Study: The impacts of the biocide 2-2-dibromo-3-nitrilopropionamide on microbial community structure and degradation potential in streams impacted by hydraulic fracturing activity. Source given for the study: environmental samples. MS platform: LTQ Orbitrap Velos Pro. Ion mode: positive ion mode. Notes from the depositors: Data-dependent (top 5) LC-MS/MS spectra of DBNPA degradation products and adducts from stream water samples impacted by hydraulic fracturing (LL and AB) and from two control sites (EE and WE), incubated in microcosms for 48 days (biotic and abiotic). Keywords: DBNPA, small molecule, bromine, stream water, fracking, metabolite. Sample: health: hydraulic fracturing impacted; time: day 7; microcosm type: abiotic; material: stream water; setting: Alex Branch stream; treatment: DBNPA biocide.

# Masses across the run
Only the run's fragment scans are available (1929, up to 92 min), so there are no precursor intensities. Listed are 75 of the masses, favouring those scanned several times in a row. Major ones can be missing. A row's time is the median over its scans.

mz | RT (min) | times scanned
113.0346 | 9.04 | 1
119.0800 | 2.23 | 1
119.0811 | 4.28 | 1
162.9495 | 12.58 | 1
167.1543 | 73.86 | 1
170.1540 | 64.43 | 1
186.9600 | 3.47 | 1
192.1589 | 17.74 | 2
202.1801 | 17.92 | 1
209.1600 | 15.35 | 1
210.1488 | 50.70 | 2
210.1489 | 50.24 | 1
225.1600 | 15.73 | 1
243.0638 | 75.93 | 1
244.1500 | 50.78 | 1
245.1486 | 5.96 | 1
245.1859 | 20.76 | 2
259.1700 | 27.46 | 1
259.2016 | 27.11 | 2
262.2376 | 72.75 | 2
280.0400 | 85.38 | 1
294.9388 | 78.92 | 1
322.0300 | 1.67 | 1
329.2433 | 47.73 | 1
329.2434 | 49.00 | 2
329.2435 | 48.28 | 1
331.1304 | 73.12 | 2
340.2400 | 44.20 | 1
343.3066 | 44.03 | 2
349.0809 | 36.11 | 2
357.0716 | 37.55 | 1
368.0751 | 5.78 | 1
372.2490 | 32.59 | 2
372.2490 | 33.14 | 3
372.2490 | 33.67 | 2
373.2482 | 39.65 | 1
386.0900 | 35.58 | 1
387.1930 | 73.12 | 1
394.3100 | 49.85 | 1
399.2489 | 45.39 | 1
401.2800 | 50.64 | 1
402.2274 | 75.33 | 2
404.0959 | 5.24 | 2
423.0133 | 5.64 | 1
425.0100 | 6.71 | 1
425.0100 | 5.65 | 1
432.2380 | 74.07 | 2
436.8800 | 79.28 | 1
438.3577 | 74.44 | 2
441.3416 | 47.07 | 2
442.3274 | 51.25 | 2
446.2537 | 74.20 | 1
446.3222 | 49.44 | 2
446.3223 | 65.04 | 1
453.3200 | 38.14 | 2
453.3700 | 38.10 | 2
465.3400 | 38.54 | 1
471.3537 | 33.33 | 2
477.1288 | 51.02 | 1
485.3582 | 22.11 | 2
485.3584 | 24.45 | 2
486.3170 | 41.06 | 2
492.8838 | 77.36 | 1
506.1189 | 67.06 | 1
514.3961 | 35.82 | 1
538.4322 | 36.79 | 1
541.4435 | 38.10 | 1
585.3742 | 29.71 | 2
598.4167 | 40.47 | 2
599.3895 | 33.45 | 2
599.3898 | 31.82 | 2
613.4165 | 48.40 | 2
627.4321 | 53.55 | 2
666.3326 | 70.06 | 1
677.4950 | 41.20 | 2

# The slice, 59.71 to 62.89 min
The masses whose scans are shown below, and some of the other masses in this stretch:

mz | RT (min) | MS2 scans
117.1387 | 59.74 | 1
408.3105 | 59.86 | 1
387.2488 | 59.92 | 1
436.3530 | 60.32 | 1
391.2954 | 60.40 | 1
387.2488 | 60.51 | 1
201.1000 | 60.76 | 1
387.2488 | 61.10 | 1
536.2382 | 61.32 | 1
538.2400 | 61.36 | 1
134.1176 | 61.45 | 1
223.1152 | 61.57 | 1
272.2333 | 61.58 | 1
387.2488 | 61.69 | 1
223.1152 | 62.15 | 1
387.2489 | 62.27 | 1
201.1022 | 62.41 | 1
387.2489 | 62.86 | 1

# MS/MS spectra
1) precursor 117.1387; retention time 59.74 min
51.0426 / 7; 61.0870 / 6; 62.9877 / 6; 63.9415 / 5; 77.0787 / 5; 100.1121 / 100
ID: C6H17N2+; most likely C6H16N2 as [M+H]+. No structure assigned. Likely class: Organonitrogen compounds.
Structure candidates for C6H16N2 [M+H]+, most likely first: 47% 1,6-Hexanediamine, NCCCCCCN; 5% 2-ethylbutane-1,3-diamine, CCC(CN)C(C)N; 4% N',N'-diethylethane-1,2-diamine, CCN(CC)CCN; 44% other
Annotated peaks: m/z 100.1121 C6H14N+ (NH3 lost)

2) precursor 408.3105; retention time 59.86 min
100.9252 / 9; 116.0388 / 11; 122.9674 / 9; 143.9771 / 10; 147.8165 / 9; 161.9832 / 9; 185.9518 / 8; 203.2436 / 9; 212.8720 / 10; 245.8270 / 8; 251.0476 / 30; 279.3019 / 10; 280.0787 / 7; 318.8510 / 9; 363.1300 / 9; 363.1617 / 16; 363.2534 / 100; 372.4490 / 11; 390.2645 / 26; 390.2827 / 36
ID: Best ion formula, uncertain: C24H42NO4+.

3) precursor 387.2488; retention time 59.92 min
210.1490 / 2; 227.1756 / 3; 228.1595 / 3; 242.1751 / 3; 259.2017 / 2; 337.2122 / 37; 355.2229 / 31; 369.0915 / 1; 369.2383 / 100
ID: C19H35N2O6+; most likely C19H34N2O6 as [M+H]+. No structure assigned.
Structure candidates for C19H34N2O6 [M+H]+, most likely first: 14% COC(=O)CCCCC(=O)NCCCCCCNC(=O)CCCCC(=O)O (in silico); 86% other
Annotated peaks: m/z 369.2383 C19H33N2O5+ (H2O lost); m/z 355.2229 C18H31N2O5+ (CH4O lost); m/z 337.2122 C18H29N2O4+

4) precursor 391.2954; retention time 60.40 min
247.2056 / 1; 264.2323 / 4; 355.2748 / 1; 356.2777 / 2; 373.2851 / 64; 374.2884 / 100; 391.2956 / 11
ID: Best ion formula, uncertain: C23H39N2O3+. Much of the strong signal is not assigned to this ion.

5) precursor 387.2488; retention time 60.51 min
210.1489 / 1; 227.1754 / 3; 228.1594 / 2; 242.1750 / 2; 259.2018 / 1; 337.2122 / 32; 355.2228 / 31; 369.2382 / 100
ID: C19H35N2O6+; most likely C19H34N2O6 as [M+H]+. No structure assigned.
Structure candidates for C19H34N2O6 [M+H]+, most likely first: 14% COC(=O)CCCCC(=O)NCCCCCCNC(=O)CCCCC(=O)O (in silico); 86% other
Annotated peaks: m/z 369.2382 C19H33N2O5+ (H2O lost); m/z 355.2228 C18H31N2O5+ (CH4O lost); m/z 337.2122 C18H29N2O4+

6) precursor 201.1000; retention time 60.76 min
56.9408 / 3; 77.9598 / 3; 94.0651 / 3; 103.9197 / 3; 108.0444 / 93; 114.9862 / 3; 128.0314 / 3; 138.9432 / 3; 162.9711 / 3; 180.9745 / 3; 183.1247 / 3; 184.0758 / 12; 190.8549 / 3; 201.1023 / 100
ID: Formula candidates: C5H18N2O4P+, score 0.09.

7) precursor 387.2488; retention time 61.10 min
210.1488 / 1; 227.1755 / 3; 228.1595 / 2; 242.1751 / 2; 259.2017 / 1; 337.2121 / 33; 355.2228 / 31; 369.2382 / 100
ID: C19H35N2O6+; most likely C19H34N2O6 as [M+H]+. No structure assigned.
Structure candidates for C19H34N2O6 [M+H]+, most likely first: 14% COC(=O)CCCCC(=O)NCCCCCCNC(=O)CCCCC(=O)O (in silico); 86% other
Annotated peaks: m/z 369.2382 C19H33N2O5+ (H2O lost); m/z 355.2228 C18H31N2O5+ (CH4O lost); m/z 337.2121 C18H29N2O4+

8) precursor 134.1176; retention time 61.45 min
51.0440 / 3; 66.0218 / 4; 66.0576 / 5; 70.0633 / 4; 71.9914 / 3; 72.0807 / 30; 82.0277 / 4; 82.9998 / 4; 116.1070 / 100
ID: C6H16NO2+; most likely C6H15NO2 as [M+H]+. No structure assigned.
Structure candidates for C6H15NO2 [M+H]+, most likely first: 15% Ethyl diethanolamine, CCN(CCO)CCO; 85% other
Annotated peaks: m/z 116.1070 C6H14NO+ (H2O lost); m/z 72.0807 C4H10N+ (C2H6O2 lost)

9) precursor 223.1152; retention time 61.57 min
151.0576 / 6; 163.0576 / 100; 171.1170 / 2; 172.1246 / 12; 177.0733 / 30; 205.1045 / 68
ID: C13H19OS+; most likely C13H18OS as [M+H]+. No structure assigned.
Annotated peaks: m/z 205.1045 C13H17S+ (H2O lost); m/z 177.0733 C11H13S+ (C2H6O lost); m/z 172.1246 C13H16+•; m/z 163.0576 C10H11S+ (C3H8O lost); m/z 151.0576 C9H11S+ (C4H8O lost)

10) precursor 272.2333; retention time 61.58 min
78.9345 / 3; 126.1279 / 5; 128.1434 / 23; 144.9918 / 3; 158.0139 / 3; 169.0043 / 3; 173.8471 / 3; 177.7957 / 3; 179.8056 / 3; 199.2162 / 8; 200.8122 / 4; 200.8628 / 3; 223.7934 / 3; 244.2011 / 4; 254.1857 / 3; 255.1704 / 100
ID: Unknown.

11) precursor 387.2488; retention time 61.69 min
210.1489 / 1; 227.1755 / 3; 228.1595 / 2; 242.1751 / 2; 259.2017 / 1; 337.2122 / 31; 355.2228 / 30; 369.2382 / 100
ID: C19H35N2O6+; most likely C19H34N2O6 as [M+H]+. No structure assigned.
Structure candidates for C19H34N2O6 [M+H]+, most likely first: 14% COC(=O)CCCCC(=O)NCCCCCCNC(=O)CCCCC(=O)O (in silico); 86% other
Annotated peaks: m/z 369.2382 C19H33N2O5+ (H2O lost); m/z 355.2228 C18H31N2O5+ (CH4O lost); m/z 337.2122 C18H29N2O4+

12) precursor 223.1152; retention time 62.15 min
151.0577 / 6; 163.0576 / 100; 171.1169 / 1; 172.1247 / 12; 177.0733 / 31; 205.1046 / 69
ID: C13H19OS+; most likely C13H18OS as [M+H]+. No structure assigned.
Annotated peaks: m/z 205.1046 C13H17S+ (H2O lost); m/z 177.0733 C11H13S+ (C2H6O lost); m/z 172.1247 C13H16+•; m/z 163.0576 C10H11S+ (C3H8O lost); m/z 151.0577 C9H11S+ (C4H8O lost)

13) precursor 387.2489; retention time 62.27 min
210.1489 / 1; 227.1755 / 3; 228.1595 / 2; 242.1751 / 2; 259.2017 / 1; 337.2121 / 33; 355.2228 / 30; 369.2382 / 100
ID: C19H35N2O6+; most likely C19H34N2O6 as [M+H]+. No structure assigned.
Structure candidates for C19H34N2O6 [M+H]+, most likely first: 14% COC(=O)CCCCC(=O)NCCCCCCNC(=O)CCCCC(=O)O (in silico); 86% other
Annotated peaks: m/z 369.2382 C19H33N2O5+ (H2O lost); m/z 355.2228 C18H31N2O5+ (CH4O lost); m/z 337.2121 C18H29N2O4+

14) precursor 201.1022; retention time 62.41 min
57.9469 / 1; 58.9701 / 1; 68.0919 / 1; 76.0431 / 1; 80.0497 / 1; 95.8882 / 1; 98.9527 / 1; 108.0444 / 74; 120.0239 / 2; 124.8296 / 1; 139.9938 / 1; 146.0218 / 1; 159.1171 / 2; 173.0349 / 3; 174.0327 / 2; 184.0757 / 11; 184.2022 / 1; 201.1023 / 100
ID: Losses from the precursor: NH3 to 184.0757. Formula candidates: C12H13N2O+, score 0.96. If right, neutral C12H12N2O, [M+H]+. Under C12H13N2O+: assigned product ions: 184.0757 C12H10NO+, 108.0444 C6H6NO+.

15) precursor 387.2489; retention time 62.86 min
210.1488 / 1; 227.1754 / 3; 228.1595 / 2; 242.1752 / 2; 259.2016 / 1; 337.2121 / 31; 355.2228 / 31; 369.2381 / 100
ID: C19H35N2O6+; most likely C19H34N2O6 as [M+H]+. No structure assigned.
Structure candidates for C19H34N2O6 [M+H]+, most likely first: 14% COC(=O)CCCCC(=O)NCCCCCCNC(=O)CCCCC(=O)O (in silico); 86% other
Annotated peaks: m/z 369.2381 C19H33N2O5+ (H2O lost); m/z 355.2228 C18H31N2O5+ (CH4O lost); m/z 337.2121 C18H29N2O4+

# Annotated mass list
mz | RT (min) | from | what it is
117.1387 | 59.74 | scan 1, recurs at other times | probably C6H16N2 [M+H]+ (perhaps background, or a peak's tail)
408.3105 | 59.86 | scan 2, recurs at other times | tentatively C24H42NO4+ (perhaps background, or a peak's tail)
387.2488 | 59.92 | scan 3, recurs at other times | probably C19H34N2O6 [M+H]+ (perhaps background, or a peak's tail)
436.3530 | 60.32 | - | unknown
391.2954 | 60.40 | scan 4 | tentatively C23H39N2O3+ (the spectrum may be mixed)
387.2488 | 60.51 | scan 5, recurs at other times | probably C19H34N2O6 [M+H]+ (perhaps background, or a peak's tail)
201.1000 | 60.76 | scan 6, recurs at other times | unknown (perhaps background, or a peak's tail)
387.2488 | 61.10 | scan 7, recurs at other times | probably C19H34N2O6 [M+H]+ (perhaps background, or a peak's tail)
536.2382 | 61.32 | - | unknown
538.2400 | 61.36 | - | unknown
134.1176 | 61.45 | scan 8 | probably C6H15NO2 [M+H]+
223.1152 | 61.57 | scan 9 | probably C13H18OS [M+H]+
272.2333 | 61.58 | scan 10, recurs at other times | unknown (perhaps background, or a peak's tail)
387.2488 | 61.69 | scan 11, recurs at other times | probably C19H34N2O6 [M+H]+ (perhaps background, or a peak's tail)
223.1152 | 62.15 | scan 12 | probably C13H18OS [M+H]+
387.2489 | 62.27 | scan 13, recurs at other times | probably C19H34N2O6 [M+H]+ (perhaps background, or a peak's tail)
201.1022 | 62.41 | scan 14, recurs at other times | unknown (perhaps background, or a peak's tail)
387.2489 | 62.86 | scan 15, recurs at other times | probably C19H34N2O6 [M+H]+ (perhaps background, or a peak's tail)